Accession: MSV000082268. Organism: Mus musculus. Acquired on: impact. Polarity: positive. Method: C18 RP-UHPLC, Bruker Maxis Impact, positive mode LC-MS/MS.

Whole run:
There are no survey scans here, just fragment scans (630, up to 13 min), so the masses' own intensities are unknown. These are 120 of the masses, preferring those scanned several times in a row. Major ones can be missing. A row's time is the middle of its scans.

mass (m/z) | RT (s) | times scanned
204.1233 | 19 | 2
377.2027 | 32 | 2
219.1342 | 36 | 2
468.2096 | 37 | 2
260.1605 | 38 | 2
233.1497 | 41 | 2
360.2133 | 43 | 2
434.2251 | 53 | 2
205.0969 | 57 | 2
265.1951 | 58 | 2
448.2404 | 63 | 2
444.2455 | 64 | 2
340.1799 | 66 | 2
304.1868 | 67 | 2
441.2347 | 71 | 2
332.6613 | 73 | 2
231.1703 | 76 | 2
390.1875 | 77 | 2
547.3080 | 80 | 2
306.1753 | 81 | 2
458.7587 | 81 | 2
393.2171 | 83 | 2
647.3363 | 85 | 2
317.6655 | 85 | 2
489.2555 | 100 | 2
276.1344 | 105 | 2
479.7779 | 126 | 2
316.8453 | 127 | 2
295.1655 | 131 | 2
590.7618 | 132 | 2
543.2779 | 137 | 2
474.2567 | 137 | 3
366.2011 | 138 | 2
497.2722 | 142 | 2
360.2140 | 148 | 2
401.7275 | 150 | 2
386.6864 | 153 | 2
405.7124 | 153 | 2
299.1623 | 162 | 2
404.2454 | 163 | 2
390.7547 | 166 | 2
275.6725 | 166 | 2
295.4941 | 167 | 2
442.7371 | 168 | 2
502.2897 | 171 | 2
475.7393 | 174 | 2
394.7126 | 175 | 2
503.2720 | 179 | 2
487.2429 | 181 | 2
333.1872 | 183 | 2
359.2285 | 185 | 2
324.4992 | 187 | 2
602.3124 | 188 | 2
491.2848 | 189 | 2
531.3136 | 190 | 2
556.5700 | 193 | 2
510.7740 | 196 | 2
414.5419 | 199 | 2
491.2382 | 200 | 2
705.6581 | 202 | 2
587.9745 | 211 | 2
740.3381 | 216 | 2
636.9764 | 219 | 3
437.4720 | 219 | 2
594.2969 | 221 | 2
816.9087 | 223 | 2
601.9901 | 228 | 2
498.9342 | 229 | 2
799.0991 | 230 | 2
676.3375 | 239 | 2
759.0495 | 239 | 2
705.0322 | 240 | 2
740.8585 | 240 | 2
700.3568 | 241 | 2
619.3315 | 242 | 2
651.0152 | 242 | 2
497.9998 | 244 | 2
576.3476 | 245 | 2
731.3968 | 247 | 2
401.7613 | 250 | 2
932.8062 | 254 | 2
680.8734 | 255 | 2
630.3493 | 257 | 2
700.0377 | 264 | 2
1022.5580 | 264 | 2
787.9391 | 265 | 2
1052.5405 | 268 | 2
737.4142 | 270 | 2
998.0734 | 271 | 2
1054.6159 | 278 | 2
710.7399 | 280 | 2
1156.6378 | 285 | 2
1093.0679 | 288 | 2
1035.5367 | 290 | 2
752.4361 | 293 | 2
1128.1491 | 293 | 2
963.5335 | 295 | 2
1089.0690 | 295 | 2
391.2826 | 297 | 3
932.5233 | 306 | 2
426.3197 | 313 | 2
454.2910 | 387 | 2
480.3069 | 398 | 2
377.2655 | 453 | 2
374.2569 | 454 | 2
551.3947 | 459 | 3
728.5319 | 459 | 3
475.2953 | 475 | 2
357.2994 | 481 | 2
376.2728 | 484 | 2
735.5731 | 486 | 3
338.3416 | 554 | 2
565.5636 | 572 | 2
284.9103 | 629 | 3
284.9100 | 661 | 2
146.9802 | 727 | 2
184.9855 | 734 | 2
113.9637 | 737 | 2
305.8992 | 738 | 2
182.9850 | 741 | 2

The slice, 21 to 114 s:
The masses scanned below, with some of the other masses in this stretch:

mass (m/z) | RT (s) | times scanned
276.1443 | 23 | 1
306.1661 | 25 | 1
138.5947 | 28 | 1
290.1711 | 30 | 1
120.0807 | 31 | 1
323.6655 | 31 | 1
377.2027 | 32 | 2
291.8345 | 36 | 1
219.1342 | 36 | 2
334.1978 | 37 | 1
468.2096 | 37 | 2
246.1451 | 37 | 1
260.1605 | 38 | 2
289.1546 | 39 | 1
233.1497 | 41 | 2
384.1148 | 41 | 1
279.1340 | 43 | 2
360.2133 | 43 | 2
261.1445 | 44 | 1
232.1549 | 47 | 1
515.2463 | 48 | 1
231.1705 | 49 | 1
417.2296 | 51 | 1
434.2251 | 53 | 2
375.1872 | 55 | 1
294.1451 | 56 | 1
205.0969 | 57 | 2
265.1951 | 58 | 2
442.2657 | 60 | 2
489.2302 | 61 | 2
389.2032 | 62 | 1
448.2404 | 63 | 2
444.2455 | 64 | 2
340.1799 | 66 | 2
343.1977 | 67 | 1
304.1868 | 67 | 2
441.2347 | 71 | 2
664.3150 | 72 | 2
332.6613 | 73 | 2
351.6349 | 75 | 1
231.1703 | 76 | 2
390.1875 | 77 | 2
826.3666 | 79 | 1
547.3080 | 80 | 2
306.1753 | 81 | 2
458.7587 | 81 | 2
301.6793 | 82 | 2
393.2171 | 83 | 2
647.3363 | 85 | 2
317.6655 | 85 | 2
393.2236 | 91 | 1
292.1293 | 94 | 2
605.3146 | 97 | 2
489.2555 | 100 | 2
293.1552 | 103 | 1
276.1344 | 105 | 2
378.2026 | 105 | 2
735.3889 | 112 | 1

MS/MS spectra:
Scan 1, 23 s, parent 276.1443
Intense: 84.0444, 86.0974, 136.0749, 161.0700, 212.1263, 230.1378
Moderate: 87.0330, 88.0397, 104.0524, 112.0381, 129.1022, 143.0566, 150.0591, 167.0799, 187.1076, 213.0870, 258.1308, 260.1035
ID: Best ion formula, uncertain: C12H22NO6+. Likely class: Carboxylic acids and derivatives.
Chance of each structure for C12H23NO7 [M+H-H2O]+: 38% CC(C)CC(NC(C=O)C(O)C(O)C(O)CO)C(=O)O; 5% CCC(C)C(NC(C=O)C(O)C(O)C(O)CO)C(=O)O (in silico); 57% something else
Assigned peaks: 84.0444: C4H6NO+ (loss of C8H16O5); 86.0974: C5H12N+ (loss of C7H10O6); 88.0397: C3H6NO2+ (loss of C9H16O4); 112.0381: C5H6NO2+ (loss of C7H16O4); 136.0749: C8H10NO+; 212.1263: C11H18NO3+ (loss of CH2O2 + H2O); 230.1378: C11H20NO4+ (loss of CH2O2); 258.1308: C12H20NO5+ (loss of H2O)

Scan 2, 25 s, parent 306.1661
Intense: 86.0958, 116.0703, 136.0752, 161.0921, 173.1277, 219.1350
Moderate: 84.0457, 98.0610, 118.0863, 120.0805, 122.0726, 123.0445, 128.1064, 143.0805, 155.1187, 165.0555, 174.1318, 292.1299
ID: [M+H]+ of C12H23N3O6; a weak lead is Ser-Thr-Val, CC(C)C(NC(=O)C(NC(=O)C(N)CO)C(C)O)C(=O)O or something close to it.
Chance of each structure for C12H23N3O6 [M+H]+: 41% Ser-Thr-Val, CC(C)C(NC(=O)C(NC(=O)C(N)CO)C(C)O)C(=O)O; 59% something else
Assigned peaks: 84.0457: C4H6NO+; 86.0958: C5H12N+; 98.0610: C5H8NO+; 116.0703: C5H10NO2+ (loss of C7H14N2O4); 118.0863: C5H12NO2+ (loss of C7H12N2O4); 123.0445: C7H7O2+; 128.1064: C7H14NO+ (loss of C5H10N2O5); 136.0752: C8H10NO+; 143.0805: C6H11N2O2+ (loss of C6H13NO4); 155.1187: C8H15N2O+ (loss of C4H9NO5); 161.0921: C6H13N2O3+ (loss of C6H11NO3); 165.0555: C9H9O3+; 173.1277: C8H17N2O2+ (loss of C4H7NO4); 219.1350: C9H19N2O4+ (loss of C3H5NO2)

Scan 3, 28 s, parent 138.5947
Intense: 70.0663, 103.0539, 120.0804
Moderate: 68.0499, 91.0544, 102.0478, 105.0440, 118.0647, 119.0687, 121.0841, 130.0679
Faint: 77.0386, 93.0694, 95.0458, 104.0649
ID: No confident match or formula.

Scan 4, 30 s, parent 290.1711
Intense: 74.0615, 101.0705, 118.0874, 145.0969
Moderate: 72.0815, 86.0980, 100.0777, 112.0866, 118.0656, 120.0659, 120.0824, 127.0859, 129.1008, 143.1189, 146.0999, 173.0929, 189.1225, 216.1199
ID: [M+H]+ of C12H23N3O5; a weak lead is Thr-Ala-Val, CC(NC(=O)C(N)C(C)O)C(=O)NC(C(=O)O)C(C)C or something close to it. Likely class: Carboxylic acids and derivatives.
Assigned peaks: 72.0815: C4H10N+; 74.0615: C3H8NO+; 86.0980: C5H12N+; 101.0705: C4H9N2O+ (loss of C8H15NO4); 112.0866: C5H10N3+ (loss of C7H14O5); 118.0656: C8H8N+; 118.0874: C5H12NO2+ (loss of C7H12N2O3); 127.0859: C6H11N2O+ (loss of C6H13NO4); 143.1189: C7H15N2O+ (loss of C5H9NO4); 145.0969: C6H13N2O2+ (loss of C6H11NO3); 173.0929: C7H13N2O3+ (loss of C5H11NO2); 189.1225: C8H17N2O3+ (loss of C4H7NO2)

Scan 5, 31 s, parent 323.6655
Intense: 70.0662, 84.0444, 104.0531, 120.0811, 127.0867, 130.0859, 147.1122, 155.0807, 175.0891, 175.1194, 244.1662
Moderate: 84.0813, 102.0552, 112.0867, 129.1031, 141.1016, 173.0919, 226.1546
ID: By mass alone: 102.0552 C4H8NO2+, 84.0813 C5H10N+, 70.0662 C4H8N+. Commonly read as 84.0813 (lysine or pipecolate immonium), 70.0662 (proline immonium), though other structures fit.

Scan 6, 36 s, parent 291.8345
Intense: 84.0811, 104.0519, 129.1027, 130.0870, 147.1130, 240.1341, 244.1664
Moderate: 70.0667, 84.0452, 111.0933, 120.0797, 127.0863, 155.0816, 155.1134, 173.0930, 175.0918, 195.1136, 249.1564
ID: By mass alone: 84.0811 C5H10N+, 84.0452 C4H6NO+, 70.0667 C4H8N+. Commonly read as 84.0811 (lysine or pipecolate immonium), though other structures fit.

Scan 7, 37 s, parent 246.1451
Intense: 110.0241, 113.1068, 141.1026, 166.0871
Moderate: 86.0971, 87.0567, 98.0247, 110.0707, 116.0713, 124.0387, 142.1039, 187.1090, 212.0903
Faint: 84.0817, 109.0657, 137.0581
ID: [M+H]+ of C10H19N3O4; a weak lead is Asn-Leu, CC(C)CC(NC(=O)C(N)CC(N)=O)C(=O)O or something close to it. Likely class: Carboxylic acids and derivatives.
Assigned peaks: 84.0817: C5H10N+ (loss of C5H10N2O4); 86.0971: C5H12N+ (loss of C5H8N2O4); 87.0567: C3H7N2O+ (loss of C7H13NO3); 98.0247: C4H4NO2+ (loss of C6H16N2O2); 109.0657: C7H9O+ (loss of C3H11N3O3); 110.0241: C5H4NO2+; 110.0707: C5H8N3+ (loss of C5H12O4); 113.1068: C6H13N2+ (loss of C4H7NO4); 116.0713: C5H10NO2+ (loss of C5H10N2O2); 124.0387: C6H6NO2+; 137.0581: C8H9O2+; 141.1026: C7H13N2O+ (loss of C3H7NO3); 166.0871: C9H12NO2+; 187.1090: C8H15N2O3+ (loss of C2H5NO)

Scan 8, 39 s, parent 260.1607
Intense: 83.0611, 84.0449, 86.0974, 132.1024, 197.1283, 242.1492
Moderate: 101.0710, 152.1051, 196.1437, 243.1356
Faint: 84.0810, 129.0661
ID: [M+H]+ of C11H21N3O4; a weak lead is Gln-Leu, CC(C)CC(NC(=O)C(N)CCC(N)=O)C(=O)O or something close to it.
Assigned peaks: 83.0611: C4H7N2+ (loss of C7H15NO4); 84.0449: C4H6NO+ (loss of C7H16N2O3); 84.0810: C5H10N+ (loss of C6H12N2O4); 86.0974: C5H12N+ (loss of C6H10N2O4); 101.0710: C4H9N2O+ (loss of C7H13NO3); 129.0661: C5H9N2O2+ (loss of C6H13NO2); 132.1024: C6H14NO2+ (loss of C5H8N2O2); 152.1051: C9H14NO+ (loss of C2H8N2O3); 196.1437: C10H18N3O+ (loss of CH2O2 + H2O); 197.1283: C10H17N2O2+ (loss of CH5NO2); 242.1492: C11H20N3O3+ (loss of H2O); 243.1356: C11H19N2O4+ (loss of NH3)

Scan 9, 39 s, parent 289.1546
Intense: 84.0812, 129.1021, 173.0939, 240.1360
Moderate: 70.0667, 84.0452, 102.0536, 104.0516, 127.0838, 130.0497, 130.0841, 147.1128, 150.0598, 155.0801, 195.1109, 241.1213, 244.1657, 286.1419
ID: By mass alone: 102.0536 C4H8NO2+, 84.0812 C5H10N+, 84.0452 C4H6NO+, 70.0667 C4H8N+. Commonly read as 84.0812 (lysine or pipecolate immonium), though other structures fit.

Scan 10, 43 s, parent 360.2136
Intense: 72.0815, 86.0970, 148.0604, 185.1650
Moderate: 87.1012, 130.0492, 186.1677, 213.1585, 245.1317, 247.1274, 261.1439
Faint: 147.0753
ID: Ion C16H30N3O6+, likely [M+H]+ of C16H29N3O6; structure open. Likely class: Polypeptides.
Chance of each structure for C16H29N3O6 [M+H]+: 18% Leu-Val-Glu, CC(C)CC(N)C(=O)NC(C(=O)NC(CCC(=O)O)C(=O)O)C(C)C; 9% Ile-Val-Glu, CCC(C)C(N)C(=O)NC(C(=O)NC(CCC(=O)O)C(=O)O)C(C)C; 4% Val-Leu-Glu, CC(C)CC(NC(=O)C(N)C(C)C)C(=O)NC(CCC(=O)O)C(=O)O; 69% something else
Assigned peaks: 72.0815: C4H10N+; 86.0970: C5H12N+; 130.0492: C5H8NO3+; 147.0753: C5H11N2O3+; 148.0604: C5H10NO4+; 185.1650: C10H21N2O+ (loss of C6H9NO5); 213.1585: C11H21N2O2+ (loss of C5H9NO4); 247.1274: C10H19N2O5+ (loss of C6H11NO); 261.1439: C11H21N2O5+ (loss of C5H9NO)

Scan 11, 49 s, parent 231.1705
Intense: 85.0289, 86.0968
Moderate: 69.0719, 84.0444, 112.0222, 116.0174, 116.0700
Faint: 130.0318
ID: Ion C11H23N2O3+, likely [M+H]+ of C11H22N2O3; structure open. Likely class: Carboxylic acids and derivatives.
Assigned peaks: 84.0444: C4H6NO+ (loss of C7H17NO2); 85.0289: C4H5O2+ (loss of C7H18N2O); 86.0968: C5H12N+ (loss of C6H11NO3); 116.0700: C5H10NO2+ (loss of C6H13NO)

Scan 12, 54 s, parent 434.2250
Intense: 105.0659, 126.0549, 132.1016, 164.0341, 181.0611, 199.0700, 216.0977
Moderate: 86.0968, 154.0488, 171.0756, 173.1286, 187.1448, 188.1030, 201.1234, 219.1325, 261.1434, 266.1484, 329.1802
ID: Ion C17H32N5O8+, likely [M+H]+ of C17H31N5O8; structure open. Likely class: Polypeptides. This scan alone may not settle the call.
Assigned peaks: 86.0968: C5H12N+; 105.0659: C3H9N2O2+; 126.0549: C6H8NO2+; 132.1016: C6H14NO2+; 154.0488: C7H8NO3+; 164.0341: C8H6NO3+; 171.0756: C7H11N2O3+; 173.1286: C8H17N2O2+; 181.0611: C8H9N2O3+; 187.1448: C9H19N2O2+; 188.1030: C7H14N3O3+; 199.0700: C8H11N2O4+; 201.1234: C9H17N2O3+; 216.0977: C8H14N3O4+; 219.1325: C9H19N2O4+; 261.1434: C11H21N2O5+ (loss of C6H11N3O3); 266.1484: C13H20N3O3+ (loss of C4H12N2O5); 329.1802: C14H25N4O5+ (loss of C3H7NO3)

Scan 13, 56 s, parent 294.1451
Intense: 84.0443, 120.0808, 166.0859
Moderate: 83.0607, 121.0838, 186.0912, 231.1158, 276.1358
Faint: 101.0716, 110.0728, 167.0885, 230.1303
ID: Likely Gln-Phe, NC(=O)CCC(N)C(=O)NC(Cc1ccccc1)C(=O)O or a close isomer (C14H19N3O4, [M+H]+).
Assigned peaks: 83.0607: C4H7N2+; 84.0443: C4H6NO+; 101.0716: C4H9N2O+ (loss of C10H11NO3); 166.0859: C9H12NO2+ (loss of C5H8N2O2); 186.0912: C12H12NO+ (loss of C2H8N2O3); 230.1303: C13H16N3O+ (loss of CH2O2 + H2O); 276.1358: C14H18N3O3+ (loss of H2O)

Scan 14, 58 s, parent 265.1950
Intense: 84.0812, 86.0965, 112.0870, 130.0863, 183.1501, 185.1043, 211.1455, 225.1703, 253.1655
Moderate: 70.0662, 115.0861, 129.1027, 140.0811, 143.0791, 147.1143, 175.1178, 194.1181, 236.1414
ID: By mass alone: 86.0965 C5H12N+, 70.0662 C4H8N+. Commonly read as 86.0965 (leucine or isoleucine immonium), though other structures fit.

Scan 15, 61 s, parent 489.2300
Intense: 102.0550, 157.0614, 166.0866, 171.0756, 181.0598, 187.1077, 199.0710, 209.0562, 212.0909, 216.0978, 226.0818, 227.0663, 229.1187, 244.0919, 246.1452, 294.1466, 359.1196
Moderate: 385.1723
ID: [M+H]+ of C19H32N6O9; a weak lead is CCC(C)C(NC(=O)C(CC(N)=O)NC(=O)C(CCC(=O)O)NC(=O)C(N)CC(N)=O)C(=O)O or something close to it.
Chance of each structure for C19H32N6O9 [M+H]+: 25% CCC(C)C(NC(=O)C(CC(N)=O)NC(=O)C(CCC(=O)O)NC(=O)C(N)CC(N)=O)C(=O)O; 8% CC(C)CC(NC(=O)C(CC(N)=O)NC(=O)C(CCC(=O)O)NC(=O)C(N)CC(N)=O)C(=O)O (in silico); 67% something else
Assigned peaks: 102.0550: C4H8NO2+; 157.0614: C6H9N2O3+; 166.0866: C9H12NO2+; 171.0756: C7H11N2O3+; 181.0598: C8H9N2O3+; 187.1077: C8H15N2O3+; 216.0978: C8H14N3O4+; 226.0818: C9H12N3O4+; 244.0919: C9H14N3O5+; 246.1452: C10H20N3O4+; 385.1723: C16H25N4O7+ (loss of C3H8N2O2)

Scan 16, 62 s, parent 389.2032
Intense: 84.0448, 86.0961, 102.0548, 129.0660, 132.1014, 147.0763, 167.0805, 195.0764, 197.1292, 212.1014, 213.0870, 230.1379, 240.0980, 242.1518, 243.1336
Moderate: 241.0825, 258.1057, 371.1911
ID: [M+H]+ of C16H28N4O7; a weak lead is Glu-Gln-Leu, CC(C)CC(NC(=O)C(CCC(N)=O)NC(=O)C(N)CCC(=O)O)C(=O)O or something close to it.
Chance of each structure for C16H28N4O7 [M+H]+: 24% Glu-Gln-Leu, CC(C)CC(NC(=O)C(CCC(N)=O)NC(=O)C(N)CCC(=O)O)C(=O)O; 6% Glu-Gln-Ile, CCC(C)C(NC(=O)C(CCC(N)=O)NC(=O)C(N)CCC(=O)O)C(=O)O; 3% Gln-Glu-Leu, CC(C)CC(NC(=O)C(CCC(=O)O)NC(=O)C(N)CCC(N)=O)C(=O)O; 67% something else
Assigned peaks: 84.0448: C4H6NO+; 86.0961: C5H12N+; 102.0548: C4H8NO2+; 129.0660: C5H9N2O2+; 132.1014: C6H14NO2+; 147.0763: C5H11N2O3+; 167.0805: C8H11N2O2+; 195.0764: C9H11N2O3+ (loss of C7H18N2O4); 197.1292: C10H17N2O2+ (loss of C6H12N2O5); 212.1014: C9H14N3O3+ (loss of C7H15NO4); 213.0870: C9H13N2O4+ (loss of C7H16N2O3); 230.1379: C11H20NO4+ (loss of C5H9N3O3); 240.0980: C10H14N3O4+ (loss of C6H15NO3); 241.0825: C10H13N2O5+ (loss of C6H16N2O2); 243.1336: C11H19N2O4+ (loss of C5H10N2O3); 258.1057: C10H16N3O5+ (loss of C6H13NO2); 371.1911: C16H27N4O6+ (loss of H2O)

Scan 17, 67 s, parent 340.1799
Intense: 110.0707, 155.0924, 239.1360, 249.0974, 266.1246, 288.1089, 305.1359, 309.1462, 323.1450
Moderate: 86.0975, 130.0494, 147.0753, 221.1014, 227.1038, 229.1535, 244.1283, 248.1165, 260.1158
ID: Likely metal adduct ion.

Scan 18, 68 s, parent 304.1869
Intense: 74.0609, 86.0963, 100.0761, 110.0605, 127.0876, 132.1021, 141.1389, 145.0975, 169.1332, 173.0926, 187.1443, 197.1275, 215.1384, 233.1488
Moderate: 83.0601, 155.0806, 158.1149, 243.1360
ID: Ion C13H26N3O5+, likely [M+H]+ of C13H25N3O5; structure open. This scan alone may not settle the call.
Chance of each structure for C13H25N3O5 [M+H]+: 15% Ala-Thr-Leu, CC(C)CC(NC(=O)C(NC(=O)C(C)N)C(C)O)C(=O)O; 6% Ala-Thr-Ile, CCC(C)C(NC(=O)C(NC(=O)C(C)N)C(C)O)C(=O)O; 79% something else
Assigned peaks: 74.0609: C3H8NO+; 83.0601: C4H7N2+; 86.0963: C5H12N+; 100.0761: C5H10NO+; 110.0605: C6H8NO+ (loss of C7H18N2O4); 127.0876: C6H11N2O+ (loss of C7H15NO4); 132.1021: C6H14NO2+ (loss of C7H12N2O3); 141.1389: C8H17N2+ (loss of C5H9NO5); 145.0975: C6H13N2O2+ (loss of C7H13NO3); 155.0806: C7H11N2O2+ (loss of C6H15NO3); 169.1332: C9H17N2O+ (loss of C4H9NO4); 173.0926: C7H13N2O3+ (loss of C6H13NO2); 187.1443: C9H19N2O2+ (loss of C4H7NO3); 197.1275: C10H17N2O2+ (loss of C3H9NO3); 215.1384: C10H19N2O3+ (loss of C3H7NO2); 233.1488: C10H21N2O4+ (loss of C3H5NO); 243.1360: C11H19N2O4+ (loss of C2H7NO)

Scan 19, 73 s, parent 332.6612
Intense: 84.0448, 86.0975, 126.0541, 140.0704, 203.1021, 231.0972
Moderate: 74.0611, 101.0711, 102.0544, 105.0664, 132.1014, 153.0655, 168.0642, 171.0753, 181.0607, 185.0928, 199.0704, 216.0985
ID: By mass alone: 102.0544 C4H8NO2+, 101.0711 C4H9N2O+, 86.0975 C5H12N+, 84.0448 C4H6NO+, 74.0611 C3H8NO+. Commonly read as 86.0975 (leucine or isoleucine immonium), 84.0448 (glutamate or glutamine fragment), though other structures fit.

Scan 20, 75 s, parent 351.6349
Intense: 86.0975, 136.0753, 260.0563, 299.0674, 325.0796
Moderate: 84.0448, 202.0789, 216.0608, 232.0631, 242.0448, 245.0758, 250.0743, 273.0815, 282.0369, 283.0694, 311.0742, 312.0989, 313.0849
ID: By mass alone: 86.0975 C5H12N+, 84.0448 C4H6NO+. Commonly read as 86.0975 (leucine or isoleucine immonium), though other structures fit.

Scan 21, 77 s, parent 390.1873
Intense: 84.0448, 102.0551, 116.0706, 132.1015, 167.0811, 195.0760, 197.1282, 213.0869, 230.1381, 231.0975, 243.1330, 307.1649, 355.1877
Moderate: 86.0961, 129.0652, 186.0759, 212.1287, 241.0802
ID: [M+H]+ of C16H27N3O8; a weak lead is Glu-Glu-Ile, CCC(C)C(NC(=O)C(CCC(=O)O)NC(=O)C(N)CCC(=O)O)C(=O)O or something close to it. This scan alone may not settle the call.
Assigned peaks: 84.0448: C4H6NO+; 86.0961: C5H12N+; 102.0551: C4H8NO2+; 116.0706: C5H10NO2+; 129.0652: C5H9N2O2+; 132.1015: C6H14NO2+; 167.0811: C8H11N2O2+; 186.0759: C8H12NO4+; 195.0760: C9H11N2O3+ (loss of C7H17NO5); 197.1282: C10H17N2O2+ (loss of C6H11NO6); 212.1287: C11H18NO3+ (loss of C5H10N2O5); 213.0869: C9H13N2O4+ (loss of C7H15NO4); 230.1381: C11H20NO4+ (loss of C5H8N2O4); 231.0975: C9H15N2O5+ (loss of C7H13NO3); 241.0802: C10H13N2O5+ (loss of C6H15NO3); 243.1330: C11H19N2O4+ (loss of C5H9NO4)

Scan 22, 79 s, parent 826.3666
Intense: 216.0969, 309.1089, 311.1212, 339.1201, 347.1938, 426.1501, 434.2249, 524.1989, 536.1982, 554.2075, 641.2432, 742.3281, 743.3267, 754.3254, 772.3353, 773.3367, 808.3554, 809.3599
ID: Losses from the precursor: H2O to 808.3554, 3 H2O to 772.3353.

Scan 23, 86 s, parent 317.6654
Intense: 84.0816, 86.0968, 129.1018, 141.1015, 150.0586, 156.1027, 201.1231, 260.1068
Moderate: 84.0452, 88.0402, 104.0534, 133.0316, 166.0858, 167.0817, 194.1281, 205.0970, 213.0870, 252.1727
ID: By mass alone: 88.0402 C3H6NO2+, 86.0968 C5H12N+, 84.0816 C5H10N+, 84.0452 C4H6NO+. Commonly read as 86.0968 (leucine or isoleucine immonium), 84.0816 (lysine or pipecolate immonium), though other structures fit.

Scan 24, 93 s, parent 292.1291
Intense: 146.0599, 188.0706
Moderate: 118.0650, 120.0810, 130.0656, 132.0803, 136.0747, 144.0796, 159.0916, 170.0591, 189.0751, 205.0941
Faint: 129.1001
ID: [M+H]+ of C14H17N3O4; a weak lead is NC(CO)C(=O)NC(Cc1c[nH]c2ccccc12)C(=O)O or something close to it. Likely class: Carboxylic acids and derivatives.
Assigned peaks: 118.0650: C8H8N+ (loss of C6H10N2O4); 130.0656: C9H8N+ (loss of C5H10N2O4); 132.0803: C9H10N+ (loss of C5H8N2O4); 136.0747: C8H10NO+ (loss of C6H8N2O3); 144.0796: C10H10N+ (loss of C4H8N2O4); 146.0599: C9H8NO+ (loss of C5H10N2O3); 159.0916: C10H11N2+ (loss of C4H7NO4); 170.0591: C11H8NO+ (loss of C3H10N2O3); 188.0706: C11H10NO2+ (loss of C3H8N2O2)

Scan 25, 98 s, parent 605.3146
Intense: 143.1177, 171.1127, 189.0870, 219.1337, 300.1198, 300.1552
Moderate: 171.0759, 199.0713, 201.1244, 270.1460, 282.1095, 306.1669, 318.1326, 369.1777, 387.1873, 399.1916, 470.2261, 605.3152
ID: Ion C25H45N6O11+, likely [M+H]+ of C25H44N6O11; structure open.
Assigned peaks: 143.1177: C7H15N2O+; 171.0759: C7H11N2O3+; 171.1127: C8H15N2O2+; 201.1244: C9H17N2O3+; 300.1552: C13H22N3O5+; 399.1916: C22H27N2O5+; 470.2261: C20H32N5O8+ (loss of C5H13NO3); 605.3152: C25H45N6O11+ precursor

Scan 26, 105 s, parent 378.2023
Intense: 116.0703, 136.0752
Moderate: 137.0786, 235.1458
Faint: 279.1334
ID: Likely Tyr-Val-Pro, CC(C)C(NC(=O)C(N)Cc1ccc(O)cc1)C(=O)N1CCCC1C(=O)O or a close isomer (C19H27N3O5, [M+H]+). Likely class: Carboxylic acids and derivatives.
Assigned peaks: 116.0703: C5H10NO2+; 136.0752: C8H10NO+; 279.1334: C14H19N2O4+ (loss of C5H9NO)

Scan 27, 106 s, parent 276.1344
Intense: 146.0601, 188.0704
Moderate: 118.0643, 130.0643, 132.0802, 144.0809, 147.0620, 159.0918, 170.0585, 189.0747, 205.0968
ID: Likely Alanyl-tryptophan, CC(N)C(=O)NC(Cc1c[nH]c2ccccc12)C(=O)O or a close isomer (C14H17N3O3, [M+H]+). Likely class: Carboxylic acids and derivatives.
Assigned peaks: 118.0643: C8H8N+ (loss of C6H10N2O3); 130.0643: C9H8N+ (loss of C5H10N2O3); 132.0802: C9H10N+ (loss of C5H8N2O3); 144.0809: C10H10N+ (loss of C4H8N2O3); 146.0601: C9H8NO+ (loss of C5H10N2O2); 159.0918: C10H11N2+ (loss of C4H7NO3); 170.0585: C11H8NO+ (loss of C3H10N2O2); 188.0704: C11H10NO2+ (loss of C3H8N2O); 205.0968: C11H13N2O2+ (loss of C3H5NO)

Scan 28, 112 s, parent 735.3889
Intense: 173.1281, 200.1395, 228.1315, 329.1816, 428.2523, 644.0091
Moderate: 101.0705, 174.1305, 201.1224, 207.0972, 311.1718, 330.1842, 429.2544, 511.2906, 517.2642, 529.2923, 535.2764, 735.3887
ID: Best ion formula, uncertain: C30H55N8O13+.
Assigned peaks: 101.0705: C4H9N2O+; 173.1281: C8H17N2O2+; 200.1395: C9H18N3O2+; 735.3887: C30H55N8O13+ precursor

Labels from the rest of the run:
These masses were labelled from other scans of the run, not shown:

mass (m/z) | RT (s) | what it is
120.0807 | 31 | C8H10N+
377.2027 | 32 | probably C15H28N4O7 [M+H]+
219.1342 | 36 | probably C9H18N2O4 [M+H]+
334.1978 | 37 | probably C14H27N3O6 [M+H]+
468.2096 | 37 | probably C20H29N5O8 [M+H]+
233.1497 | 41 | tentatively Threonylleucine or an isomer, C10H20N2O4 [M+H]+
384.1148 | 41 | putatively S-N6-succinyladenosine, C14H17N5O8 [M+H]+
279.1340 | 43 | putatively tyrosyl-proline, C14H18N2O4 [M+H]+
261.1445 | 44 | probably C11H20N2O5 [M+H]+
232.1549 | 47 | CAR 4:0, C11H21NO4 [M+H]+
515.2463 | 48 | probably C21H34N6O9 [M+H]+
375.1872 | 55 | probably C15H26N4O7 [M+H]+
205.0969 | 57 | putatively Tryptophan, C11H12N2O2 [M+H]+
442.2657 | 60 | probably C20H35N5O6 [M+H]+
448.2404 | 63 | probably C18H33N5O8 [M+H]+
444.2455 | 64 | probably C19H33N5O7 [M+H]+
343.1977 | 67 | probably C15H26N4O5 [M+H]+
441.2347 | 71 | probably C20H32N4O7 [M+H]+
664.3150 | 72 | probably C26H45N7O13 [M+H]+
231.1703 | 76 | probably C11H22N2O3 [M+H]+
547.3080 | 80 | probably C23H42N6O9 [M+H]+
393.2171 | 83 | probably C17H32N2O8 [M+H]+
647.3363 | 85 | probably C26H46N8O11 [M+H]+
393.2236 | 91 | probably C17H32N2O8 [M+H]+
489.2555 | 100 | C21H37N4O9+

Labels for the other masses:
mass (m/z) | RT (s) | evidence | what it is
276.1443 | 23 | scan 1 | tentatively C12H22NO6+
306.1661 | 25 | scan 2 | tentatively Ser-Thr-Val or an isomer, C12H23N3O6 [M+H]+
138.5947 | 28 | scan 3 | unlabelled
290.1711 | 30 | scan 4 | tentatively Thr-Ala-Val or an isomer, C12H23N3O5 [M+H]+
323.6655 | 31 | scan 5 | unlabelled
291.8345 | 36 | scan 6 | unlabelled
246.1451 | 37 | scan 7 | tentatively Asn-Leu or an isomer, C10H19N3O4 [M+H]+
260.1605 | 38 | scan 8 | tentatively Gln-Leu or an isomer, C11H21N3O4 [M+H]+
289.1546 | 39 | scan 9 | unlabelled
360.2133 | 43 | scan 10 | probably C16H29N3O6 [M+H]+
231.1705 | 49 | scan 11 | probably C11H22N2O3 [M+H]+
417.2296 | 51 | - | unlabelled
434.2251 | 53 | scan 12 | probably C17H31N5O8 [M+H]+
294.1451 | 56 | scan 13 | likely Gln-Phe or an isomer, C14H19N3O4 [M+H]+
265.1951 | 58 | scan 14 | unlabelled
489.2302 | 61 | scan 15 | tentatively CCC(C)C(NC(=O)C(CC(N)=O)NC(=O)C(CCC(=O)O)NC(=O)C(N)CC(N)=O)C(=O)O or an isomer, C19H32N6O9 [M+H]+
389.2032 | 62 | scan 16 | tentatively Glu-Gln-Leu or an isomer, C16H28N4O7 [M+H]+
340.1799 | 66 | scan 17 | probably a metal adduct ion
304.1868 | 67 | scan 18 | probably C13H25N3O5 [M+H]+
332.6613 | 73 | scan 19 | unlabelled
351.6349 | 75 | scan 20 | unlabelled
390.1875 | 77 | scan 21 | tentatively Glu-Glu-Ile or an isomer, C16H27N3O8 [M+H]+
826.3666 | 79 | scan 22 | unlabelled
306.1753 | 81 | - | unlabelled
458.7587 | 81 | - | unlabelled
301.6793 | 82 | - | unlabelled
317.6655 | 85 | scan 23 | unlabelled
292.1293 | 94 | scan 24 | tentatively NC(CO)C(=O)NC(Cc1c[nH]c2ccccc12)C(=O)O or an isomer, C14H17N3O4 [M+H]+
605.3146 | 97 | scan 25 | probably C25H44N6O11 [M+H]+
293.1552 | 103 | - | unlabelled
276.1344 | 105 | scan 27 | likely Alanyl-tryptophan or an isomer, C14H17N3O3 [M+H]+
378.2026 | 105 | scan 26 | likely Tyr-Val-Pro or an isomer, C19H27N3O5 [M+H]+
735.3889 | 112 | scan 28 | tentatively C30H55N8O13+